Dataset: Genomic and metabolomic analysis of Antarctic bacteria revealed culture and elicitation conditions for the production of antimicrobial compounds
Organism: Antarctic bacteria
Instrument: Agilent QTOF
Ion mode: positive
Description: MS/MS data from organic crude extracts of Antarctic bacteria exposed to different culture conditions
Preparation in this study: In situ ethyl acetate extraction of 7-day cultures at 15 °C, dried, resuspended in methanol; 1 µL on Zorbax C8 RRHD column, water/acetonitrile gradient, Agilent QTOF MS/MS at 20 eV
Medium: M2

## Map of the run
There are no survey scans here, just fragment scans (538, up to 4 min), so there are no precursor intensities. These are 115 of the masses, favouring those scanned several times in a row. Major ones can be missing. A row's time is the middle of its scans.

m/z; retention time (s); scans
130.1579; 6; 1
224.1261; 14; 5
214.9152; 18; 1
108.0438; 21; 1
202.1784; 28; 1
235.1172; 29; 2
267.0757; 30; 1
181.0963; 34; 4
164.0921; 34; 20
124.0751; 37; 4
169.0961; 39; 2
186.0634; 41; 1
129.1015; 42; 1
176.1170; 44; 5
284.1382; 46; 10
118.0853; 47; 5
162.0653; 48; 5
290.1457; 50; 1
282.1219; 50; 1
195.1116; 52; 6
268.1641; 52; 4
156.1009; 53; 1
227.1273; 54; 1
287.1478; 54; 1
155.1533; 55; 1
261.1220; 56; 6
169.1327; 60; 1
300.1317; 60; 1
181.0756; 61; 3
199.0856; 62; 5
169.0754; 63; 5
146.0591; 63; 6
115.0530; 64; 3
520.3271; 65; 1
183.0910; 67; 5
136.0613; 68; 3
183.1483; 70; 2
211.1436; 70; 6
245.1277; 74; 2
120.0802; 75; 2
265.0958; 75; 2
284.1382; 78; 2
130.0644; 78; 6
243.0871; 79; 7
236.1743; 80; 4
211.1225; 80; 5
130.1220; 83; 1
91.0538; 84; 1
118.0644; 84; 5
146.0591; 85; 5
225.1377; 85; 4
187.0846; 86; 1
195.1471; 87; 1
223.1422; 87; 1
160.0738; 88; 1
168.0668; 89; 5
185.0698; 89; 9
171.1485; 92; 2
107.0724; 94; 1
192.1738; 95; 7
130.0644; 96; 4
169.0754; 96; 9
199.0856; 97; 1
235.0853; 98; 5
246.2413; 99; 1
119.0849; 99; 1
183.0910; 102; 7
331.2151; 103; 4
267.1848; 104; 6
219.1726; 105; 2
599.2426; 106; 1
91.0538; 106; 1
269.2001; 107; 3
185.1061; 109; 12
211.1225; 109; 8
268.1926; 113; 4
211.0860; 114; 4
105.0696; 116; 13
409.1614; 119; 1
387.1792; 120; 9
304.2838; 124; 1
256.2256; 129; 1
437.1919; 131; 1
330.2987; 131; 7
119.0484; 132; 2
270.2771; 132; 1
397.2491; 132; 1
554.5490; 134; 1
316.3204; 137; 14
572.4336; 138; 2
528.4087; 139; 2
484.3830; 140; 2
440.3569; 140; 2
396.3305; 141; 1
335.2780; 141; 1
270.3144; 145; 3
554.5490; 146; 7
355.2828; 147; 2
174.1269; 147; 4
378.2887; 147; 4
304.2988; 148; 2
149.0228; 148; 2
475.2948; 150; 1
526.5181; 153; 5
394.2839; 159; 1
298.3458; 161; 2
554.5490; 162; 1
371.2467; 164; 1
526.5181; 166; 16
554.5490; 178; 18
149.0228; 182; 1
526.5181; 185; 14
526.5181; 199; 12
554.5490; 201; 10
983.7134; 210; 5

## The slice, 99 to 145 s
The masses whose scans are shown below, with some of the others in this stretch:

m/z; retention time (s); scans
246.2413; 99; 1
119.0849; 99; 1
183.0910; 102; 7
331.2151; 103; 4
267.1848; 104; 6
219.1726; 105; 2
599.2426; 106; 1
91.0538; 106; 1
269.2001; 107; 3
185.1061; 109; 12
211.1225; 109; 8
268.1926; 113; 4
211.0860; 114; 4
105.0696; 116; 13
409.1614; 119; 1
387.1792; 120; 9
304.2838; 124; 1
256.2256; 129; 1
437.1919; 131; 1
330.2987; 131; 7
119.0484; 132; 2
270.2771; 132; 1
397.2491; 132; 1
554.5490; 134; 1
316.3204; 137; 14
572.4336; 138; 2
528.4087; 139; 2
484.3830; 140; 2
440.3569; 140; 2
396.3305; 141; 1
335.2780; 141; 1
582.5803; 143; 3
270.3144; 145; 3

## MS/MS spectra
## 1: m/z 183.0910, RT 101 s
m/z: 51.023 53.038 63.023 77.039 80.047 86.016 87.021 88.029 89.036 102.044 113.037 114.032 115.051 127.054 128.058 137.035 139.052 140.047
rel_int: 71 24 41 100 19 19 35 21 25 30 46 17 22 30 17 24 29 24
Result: C12H11N2+; most likely C12H10N2 as [M+H]+. No structure assigned. (p = 0.97).
Chance of each structure for C12H10N2 [M+H]+: 5,10-dihydrophenazine, c1ccc2c(c1)Nc1ccccc1N2, p=0.07 | 9H-carbazol-3-amine, Nc1ccc2[nH]c3ccccc3c2c1, p=0.05 | none of these, p=0.88
Peak formulas, by exact mass: 139.052 C11H7+ (CH4N2 lost) | 127.054 C10H7+ (C2H4N2 lost) | 113.037 C9H5+ (C3H6N2 lost) | 77.039 C6H5+ (C6H6N2 lost) | 63.023 C5H3+ (C7H8N2 lost) | 53.038 C4H5+ (C8H6N2 lost) | 51.023 C4H3+ (C8H8N2 lost)

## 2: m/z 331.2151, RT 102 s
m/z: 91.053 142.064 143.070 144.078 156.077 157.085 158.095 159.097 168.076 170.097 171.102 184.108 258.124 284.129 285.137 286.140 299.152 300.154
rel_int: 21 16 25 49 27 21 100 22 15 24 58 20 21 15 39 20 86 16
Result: Ion formula probably C23H27N2+. This scan alone may not settle the call. Some main peaks are unassigned, so the spectrum may be mixed.

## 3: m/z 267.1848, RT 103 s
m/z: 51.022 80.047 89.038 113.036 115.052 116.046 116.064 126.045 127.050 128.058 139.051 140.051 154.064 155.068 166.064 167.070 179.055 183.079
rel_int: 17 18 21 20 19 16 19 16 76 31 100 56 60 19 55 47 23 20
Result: Reads as calcium adduct ion (CaC14H29NO+). (p = 0.55)

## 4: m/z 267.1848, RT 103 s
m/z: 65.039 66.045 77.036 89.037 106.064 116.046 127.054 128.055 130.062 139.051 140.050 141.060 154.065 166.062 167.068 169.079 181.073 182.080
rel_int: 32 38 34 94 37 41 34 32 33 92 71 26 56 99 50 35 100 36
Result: Reads as calcium adduct ion (CaC14H29NO+). (p = 0.55)

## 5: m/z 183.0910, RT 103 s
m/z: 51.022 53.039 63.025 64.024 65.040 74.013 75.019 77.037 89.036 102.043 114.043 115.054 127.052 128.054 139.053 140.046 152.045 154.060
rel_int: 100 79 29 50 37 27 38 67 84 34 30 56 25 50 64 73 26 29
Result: Ion formula C12H11N2+; adduct and structure open. This scan alone may not settle the call. Some main peaks are unassigned, so the spectrum may be mixed.

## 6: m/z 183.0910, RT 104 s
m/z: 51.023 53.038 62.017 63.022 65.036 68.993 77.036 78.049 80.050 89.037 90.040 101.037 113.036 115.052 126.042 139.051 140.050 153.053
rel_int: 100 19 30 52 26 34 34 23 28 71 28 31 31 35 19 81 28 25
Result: Ion formula C12H11N2+; adduct and structure open. This scan alone may not settle the call. Some main peaks are unassigned, so the spectrum may be mixed.

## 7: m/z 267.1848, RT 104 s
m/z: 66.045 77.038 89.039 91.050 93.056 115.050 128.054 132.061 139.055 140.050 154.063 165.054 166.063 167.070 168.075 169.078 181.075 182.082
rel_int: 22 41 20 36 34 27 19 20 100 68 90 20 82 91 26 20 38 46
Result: Reads as calcium adduct ion (CaC14H29NO+). (p = 0.55)

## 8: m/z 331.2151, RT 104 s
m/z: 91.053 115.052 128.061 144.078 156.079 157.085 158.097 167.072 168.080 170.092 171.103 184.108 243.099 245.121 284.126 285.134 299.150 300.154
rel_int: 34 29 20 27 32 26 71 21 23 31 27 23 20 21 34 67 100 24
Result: Ion formula probably C23H27N2+. Some main peaks are unassigned, so the spectrum may be mixed.

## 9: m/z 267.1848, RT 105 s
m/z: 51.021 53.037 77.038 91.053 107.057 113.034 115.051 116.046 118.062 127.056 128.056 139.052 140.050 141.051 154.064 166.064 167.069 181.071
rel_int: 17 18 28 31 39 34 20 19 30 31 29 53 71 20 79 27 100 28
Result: Reads as calcium adduct ion (CaC14H29NO+). (p = 0.55)

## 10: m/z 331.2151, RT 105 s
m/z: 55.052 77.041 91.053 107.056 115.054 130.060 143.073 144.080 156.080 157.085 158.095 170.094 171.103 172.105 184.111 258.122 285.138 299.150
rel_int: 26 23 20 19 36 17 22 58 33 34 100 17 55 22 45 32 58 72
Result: Ion formula probably C23H27N2+. Some main peaks are unassigned, so the spectrum may be mixed.

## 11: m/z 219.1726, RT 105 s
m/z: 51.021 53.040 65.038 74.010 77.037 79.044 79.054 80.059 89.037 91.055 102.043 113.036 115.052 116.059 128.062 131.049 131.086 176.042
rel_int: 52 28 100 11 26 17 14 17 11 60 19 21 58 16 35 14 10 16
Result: C15H23O+; most likely C15H22O as [M+H]+. No structure assigned. This scan alone may not settle the call. (p = 0.71).
Peak formulas, by exact mass: 131.086 C10H11+ (C5H12O lost) | 91.055 C7H7+ (C8H16O lost) | 79.054 C6H7+ (C9H16O lost) | 77.037 C6H5+ (C9H18O lost) | 65.038 C5H5+ (C10H18O lost) | 53.040 C4H5+ (C11H18O lost) | 51.021 C4H3+ (C11H20O lost)

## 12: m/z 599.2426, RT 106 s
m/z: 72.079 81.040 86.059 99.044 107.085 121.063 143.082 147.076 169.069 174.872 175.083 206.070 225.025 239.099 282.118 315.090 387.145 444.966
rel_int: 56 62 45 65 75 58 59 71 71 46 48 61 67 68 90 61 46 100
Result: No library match. No confident formula. Small ions: 86.059 C4H8NO+, 72.079 C4H10N+.

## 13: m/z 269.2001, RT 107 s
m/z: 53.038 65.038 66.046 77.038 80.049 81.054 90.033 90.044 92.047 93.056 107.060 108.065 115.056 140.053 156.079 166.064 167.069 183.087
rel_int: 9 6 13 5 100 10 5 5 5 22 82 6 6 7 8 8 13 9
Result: [M+H]+ of C18H24N2, probably 6PPD, CC(C)CC(C)Nc1ccc(Nc2ccccc2)cc1. (p = 0.89).
Chance of each structure for C18H24N2 [M+H]+: 6PPD, CC(C)CC(C)Nc1ccc(Nc2ccccc2)cc1, p=0.89 | 4-N-hexan-2-yl-1-N-phenylbenzene-1,4-diamine, CCCCC(C)Nc1ccc(Nc2ccccc2)cc1, p=0.04 | none of these, p=0.07
Peak formulas, by exact mass: 107.060 C6H7N2+ (C12H18 lost) | 90.033 C6H4N+ (C12H21N lost) | 80.049 C5H6N+ (C13H19N lost) | 77.038 C6H5+ phenyl | 65.038 C5H5+ | 53.038 C4H5+

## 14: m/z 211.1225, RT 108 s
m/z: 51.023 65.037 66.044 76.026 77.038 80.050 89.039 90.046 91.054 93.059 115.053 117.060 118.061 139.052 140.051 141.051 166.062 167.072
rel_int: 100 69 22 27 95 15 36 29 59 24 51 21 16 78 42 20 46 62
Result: C14H15N2+; most likely C14H14N2 as [M+H]+. No structure assigned. (p = 0.88).
Chance of each structure for C14H14N2 [M+H]+: N,N-diphenylaziridin-1-amine, c1ccc(N(c2ccccc2)N2CC2)cc1, p=0.07 | 2-ethenyl-1,1-diphenylhydrazine, C=CNN(c1ccccc1)c1ccccc1, p=0.05 | none of these, p=0.88
Peak formulas, by exact mass: 139.052 C11H7+ (C3H8N2 lost) | 115.053 C9H7+ (C5H8N2 lost) | 91.054 C7H7+ (C7H8N2 lost) | 89.039 C7H5+ (C7H10N2 lost) | 80.050 C5H6N+ (C9H9N lost) | 77.038 C6H5+ (C8H10N2 lost) | 65.037 C5H5+ (C9H10N2 lost) | 51.023 C4H3+ (C10H12N2 lost)

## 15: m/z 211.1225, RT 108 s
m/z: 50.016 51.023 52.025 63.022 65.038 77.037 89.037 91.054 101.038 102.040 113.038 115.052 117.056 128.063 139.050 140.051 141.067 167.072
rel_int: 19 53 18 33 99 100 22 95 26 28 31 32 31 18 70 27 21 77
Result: C14H15N2+; most likely C14H14N2 as [M+H]+. No structure assigned. (p = 0.88).
Chance of each structure for C14H14N2 [M+H]+: N,N-diphenylaziridin-1-amine, c1ccc(N(c2ccccc2)N2CC2)cc1, p=0.07 | 2-ethenyl-1,1-diphenylhydrazine, C=CNN(c1ccccc1)c1ccccc1, p=0.05 | none of these, p=0.88
Peak formulas, by exact mass: 115.052 C9H7+ (C5H8N2 lost) | 113.038 C9H5+ (C5H10N2 lost) | 101.038 C8H5+ (C6H10N2 lost) | 91.054 C7H7+ (C7H8N2 lost) | 89.037 C7H5+ (C7H10N2 lost) | 77.037 C6H5+ (C8H10N2 lost) | 65.038 C5H5+ (C9H10N2 lost) | 63.022 C5H3+ (C9H12N2 lost) | 51.023 C4H3+ (C10H12N2 lost)

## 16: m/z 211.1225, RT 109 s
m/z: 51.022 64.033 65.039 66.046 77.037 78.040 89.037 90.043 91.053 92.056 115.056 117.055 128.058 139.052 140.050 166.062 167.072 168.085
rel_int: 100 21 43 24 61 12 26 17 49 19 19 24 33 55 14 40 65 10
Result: C14H15N2+; most likely C14H14N2 as [M+H]+. No structure assigned. This scan alone may not settle the call. (p = 0.81).
Peak formulas, by exact mass: 140.050 C10H6N+ (C4H9N lost) | 91.053 C7H7+ (C7H8N2 lost) | 89.037 C7H5+ (C7H10N2 lost) | 77.037 C6H5+ (C8H10N2 lost) | 65.039 C5H5+ (C9H10N2 lost) | 51.022 C4H3+ (C10H12N2 lost)

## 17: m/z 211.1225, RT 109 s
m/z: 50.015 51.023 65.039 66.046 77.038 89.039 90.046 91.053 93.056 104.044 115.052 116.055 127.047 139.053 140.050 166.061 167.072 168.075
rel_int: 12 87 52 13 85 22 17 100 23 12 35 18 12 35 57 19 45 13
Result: C14H15N2+; most likely C14H14N2 as [M+H]+. No structure assigned. (p = 0.88).
Chance of each structure for C14H14N2 [M+H]+: N,N-diphenylaziridin-1-amine, c1ccc(N(c2ccccc2)N2CC2)cc1, p=0.07 | 2-ethenyl-1,1-diphenylhydrazine, C=CNN(c1ccccc1)c1ccccc1, p=0.05 | none of these, p=0.88
Peak formulas, by exact mass: 140.050 C10H6N+ (C4H9N lost) | 139.053 C11H7+ (C3H8N2 lost) | 91.053 C7H7+ (C7H8N2 lost) | 89.039 C7H5+ (C7H10N2 lost) | 77.038 C6H5+ (C8H10N2 lost) | 65.039 C5H5+ (C9H10N2 lost) | 51.023 C4H3+ (C10H12N2 lost)

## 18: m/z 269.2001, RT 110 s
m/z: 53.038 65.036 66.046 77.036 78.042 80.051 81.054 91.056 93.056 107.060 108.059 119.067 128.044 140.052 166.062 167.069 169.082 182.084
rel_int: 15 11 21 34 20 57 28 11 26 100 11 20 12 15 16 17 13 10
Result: Ion formula C18H25N2+; adduct and structure open. This scan alone may not settle the call. Some main peaks are unassigned, so the spectrum may be mixed.

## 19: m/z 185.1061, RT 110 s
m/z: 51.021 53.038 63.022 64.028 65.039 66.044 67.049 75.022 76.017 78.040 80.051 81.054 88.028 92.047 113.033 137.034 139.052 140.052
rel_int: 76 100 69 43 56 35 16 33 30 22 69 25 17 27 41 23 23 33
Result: Ion formula C12H13N2+; adduct and structure open. This scan alone may not settle the call. Some main peaks are unassigned, so the spectrum may be mixed.

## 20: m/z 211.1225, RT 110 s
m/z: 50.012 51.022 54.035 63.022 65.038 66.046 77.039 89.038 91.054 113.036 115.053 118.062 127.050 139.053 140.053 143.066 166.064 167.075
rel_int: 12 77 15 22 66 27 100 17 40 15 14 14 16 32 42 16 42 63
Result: C14H15N2+; most likely C14H14N2 as [M+H]+. No structure assigned. (p = 0.88).
Chance of each structure for C14H14N2 [M+H]+: N,N-diphenylaziridin-1-amine, c1ccc(N(c2ccccc2)N2CC2)cc1, p=0.07 | 2-ethenyl-1,1-diphenylhydrazine, C=CNN(c1ccccc1)c1ccccc1, p=0.05 | none of these, p=0.88
Peak formulas, by exact mass: 166.064 C12H8N+ (C2H7N lost) | 139.053 C11H7+ (C3H8N2 lost) | 115.053 C9H7+ (C5H8N2 lost) | 91.054 C7H7+ (C7H8N2 lost) | 89.038 C7H5+ (C7H10N2 lost) | 77.039 C6H5+ (C8H10N2 lost) | 65.038 C5H5+ (C9H10N2 lost) | 63.022 C5H3+ (C9H12N2 lost) | 54.035 C3H4N+ (C11H11N lost) | 51.022 C4H3+ (C10H12N2 lost)

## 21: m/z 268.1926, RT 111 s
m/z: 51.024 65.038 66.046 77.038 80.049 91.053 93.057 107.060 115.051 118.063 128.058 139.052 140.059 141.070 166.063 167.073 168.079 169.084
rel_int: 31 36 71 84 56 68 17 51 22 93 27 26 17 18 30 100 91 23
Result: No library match. No confident formula. Small ions: 77.038 C6H5+, 51.024 C4H3+.

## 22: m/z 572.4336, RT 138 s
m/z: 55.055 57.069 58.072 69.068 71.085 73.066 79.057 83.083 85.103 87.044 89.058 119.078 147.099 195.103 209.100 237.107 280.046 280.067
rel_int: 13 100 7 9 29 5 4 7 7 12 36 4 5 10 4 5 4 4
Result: [M+NH4]+ of C28H58O10; a weak lead is CCCCCCCCCCOCCOCCOCCOCCOCCOCCOCCOCCOCCO or something close to it. (p = 0.55). Class: Organooxygen compounds.
Peak formulas, by exact mass: 89.058 C4H9O2+ | 87.044 C4H7O2+ | 73.066 C4H9O+ | 71.085 C5H11+ | 57.069 C4H9+ | 55.055 C4H7+

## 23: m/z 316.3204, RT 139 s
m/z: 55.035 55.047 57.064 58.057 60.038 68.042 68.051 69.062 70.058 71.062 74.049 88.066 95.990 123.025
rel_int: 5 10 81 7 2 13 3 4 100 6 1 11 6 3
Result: Ion formula probably C19H42NO2+. This scan alone may not settle the call. Some main peaks are unassigned, so the spectrum may be mixed.

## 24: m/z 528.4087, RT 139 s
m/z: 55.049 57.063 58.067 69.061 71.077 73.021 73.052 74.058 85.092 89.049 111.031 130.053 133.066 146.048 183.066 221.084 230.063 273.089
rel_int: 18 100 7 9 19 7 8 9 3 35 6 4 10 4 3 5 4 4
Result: Ion formula probably C26H58NO9+. This scan alone may not settle the call. Some main peaks are unassigned, so the spectrum may be mixed.

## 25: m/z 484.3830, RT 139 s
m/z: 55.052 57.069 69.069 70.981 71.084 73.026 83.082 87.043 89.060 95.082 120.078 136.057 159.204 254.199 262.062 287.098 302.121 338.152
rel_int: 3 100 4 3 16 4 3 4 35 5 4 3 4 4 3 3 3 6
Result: C24H54NO8+; most likely C24H50O8 as [M+NH4]+. No structure assigned. (p = 0.88). Class: Organooxygen compounds.
Chance of each structure for C24H50O8 [M+NH4]+: CCCCCCCCCCOCCOCCOCCOCCOCCOCCOCCO, p=0.50 | CC(C)CCCCCCCOCCOCCOCCOCCOCCOCCOCCO, p=0.05 | CCCCCCCCOCCOCCOCCOCCOCCOCCOCCOCC, p=0.04 | none of these, p=0.41
Peak formulas, by exact mass: 89.060 C4H9O2+ | 71.084 C5H11+ | 57.069 C4H9+

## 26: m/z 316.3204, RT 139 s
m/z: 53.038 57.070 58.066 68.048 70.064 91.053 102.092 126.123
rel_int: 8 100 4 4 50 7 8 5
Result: [M+H]+ of C19H41NO2; a weak lead is 2-[2-hydroxyethyl(pentadecyl)amino]ethanol, CCCCCCCCCCCCCCCN(CCO)CCO or something close to it. (p = 0.53). Class: Organonitrogen compounds.
Peak formulas, by exact mass: 102.092 C5H12NO+ | 70.064 C4H8N+ | 57.070 C4H9+ | 53.038 C4H5+

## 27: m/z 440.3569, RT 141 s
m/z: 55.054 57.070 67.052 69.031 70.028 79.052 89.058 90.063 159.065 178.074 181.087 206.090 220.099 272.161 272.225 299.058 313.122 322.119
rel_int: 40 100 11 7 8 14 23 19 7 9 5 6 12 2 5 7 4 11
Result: [M+NH4]+ of C22H46O7; a weak lead is CCCCCCCCCCOCCOCCOCCOCCOCCOCCO or something close to it. This scan alone may not settle the call. (p = 0.65).
Peak formulas, by exact mass: 181.087 C10H13O3+ | 159.065 C7H11O4+ | 89.058 C4H9O2+ | 57.070 C4H9+ | 55.054 C4H7+

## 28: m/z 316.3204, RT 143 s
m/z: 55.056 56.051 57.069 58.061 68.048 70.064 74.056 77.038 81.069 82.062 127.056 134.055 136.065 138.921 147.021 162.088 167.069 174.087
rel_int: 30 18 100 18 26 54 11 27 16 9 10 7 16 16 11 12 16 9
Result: Ion formula C19H42NO2+; adduct and structure open. (p = 0.92).
Chance of each structure for C19H38O2 [M+NH4]+: Isopropyl palmitate, CCCCCCCCCCCCCCCC(=O)OC(C)C, p=0.24 | Ethyl heptadecanoate, CCCCCCCCCCCCCCCCC(=O)OCC, p=0.09 | nonyl decanoate, CCCCCCCCCOC(=O)CCCCCCCCC, p=0.06 | decyl 7-methyloctanoate, CCCCCCCCCCOC(=O)CCCCCC(C)C, p=0.05 | 8-methylnonyl nonanoate, CCCCCCCCC(=O)OCCCCCCCC(C)C, p=0.05 | none of these, p=0.51
Peak formulas, by exact mass: 81.069 C6H9+ | 70.064 C4H8N+ | 68.048 C4H6N+ | 57.069 C4H9+

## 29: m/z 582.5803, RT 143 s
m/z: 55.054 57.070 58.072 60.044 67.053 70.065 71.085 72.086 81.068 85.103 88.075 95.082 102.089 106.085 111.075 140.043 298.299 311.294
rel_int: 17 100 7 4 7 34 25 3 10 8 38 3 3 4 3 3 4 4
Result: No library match. Tentative formulas, best first: C37H76NO3+ 0.76. The first would be C37H75NO3 as [M+H]+. Under C37H76NO3+: fragment formulas: 311.294 C20H39O2+, 106.085 C4H12NO2+, 88.075 C4H10NO+, 81.068 C6H9+, 71.085 C5H11+, 70.065 C4H8N+, 67.053 C5H7+, 60.044 C2H6NO+, 57.070 C4H9+, 55.054 C4H7+.

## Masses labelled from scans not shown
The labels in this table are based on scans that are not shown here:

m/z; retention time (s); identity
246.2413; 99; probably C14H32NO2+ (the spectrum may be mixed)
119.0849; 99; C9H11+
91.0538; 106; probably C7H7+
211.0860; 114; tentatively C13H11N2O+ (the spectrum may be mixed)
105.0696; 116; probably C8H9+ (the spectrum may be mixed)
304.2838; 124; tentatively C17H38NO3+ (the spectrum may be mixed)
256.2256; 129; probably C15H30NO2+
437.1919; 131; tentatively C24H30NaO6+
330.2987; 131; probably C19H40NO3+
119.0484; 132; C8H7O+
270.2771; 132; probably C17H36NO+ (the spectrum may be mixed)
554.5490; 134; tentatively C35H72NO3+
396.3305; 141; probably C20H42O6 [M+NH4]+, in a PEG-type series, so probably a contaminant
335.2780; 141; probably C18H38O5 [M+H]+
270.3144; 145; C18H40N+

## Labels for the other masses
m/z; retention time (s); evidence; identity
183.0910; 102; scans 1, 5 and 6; probably C12H10N2 [M+H]+
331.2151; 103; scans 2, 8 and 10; tentatively C23H27N2+ (the spectrum may be mixed)
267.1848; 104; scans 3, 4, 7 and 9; probably a calcium adduct ion
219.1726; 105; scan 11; probably C15H22O [M+H]+
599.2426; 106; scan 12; unknown
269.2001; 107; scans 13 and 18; likely 6PPD, C18H24N2 [M+H]+, usually a lab contaminant
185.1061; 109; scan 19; probably C12H13N2+ (the spectrum may be mixed)
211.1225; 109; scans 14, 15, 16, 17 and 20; probably C14H14N2 [M+H]+
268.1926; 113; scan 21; unknown
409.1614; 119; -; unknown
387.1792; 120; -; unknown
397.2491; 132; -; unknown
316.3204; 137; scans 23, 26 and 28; tentatively 2-[2-hydroxyethyl(pentadecyl)amino]ethanol or an isomer, C19H41NO2 [M+H]+, usually a lab contaminant
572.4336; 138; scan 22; tentatively CCCCCCCCCCOCCOCCOCCOCCOCCOCCOCCOCCOCCO or an isomer, C28H58O10 [M+NH4]+, usually a lab contaminant
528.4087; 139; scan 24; tentatively C26H58NO9+ (the spectrum may be mixed), in a PEG-type series, so probably a contaminant
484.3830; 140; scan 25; probably C24H50O8 [M+NH4]+, in a PEG-type series, so probably a contaminant
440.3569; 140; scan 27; tentatively CCCCCCCCCCOCCOCCOCCOCCOCCOCCO or an isomer, C22H46O7 [M+NH4]+, usually a lab contaminant
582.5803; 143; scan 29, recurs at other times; unknown (perhaps background, or a peak's tail)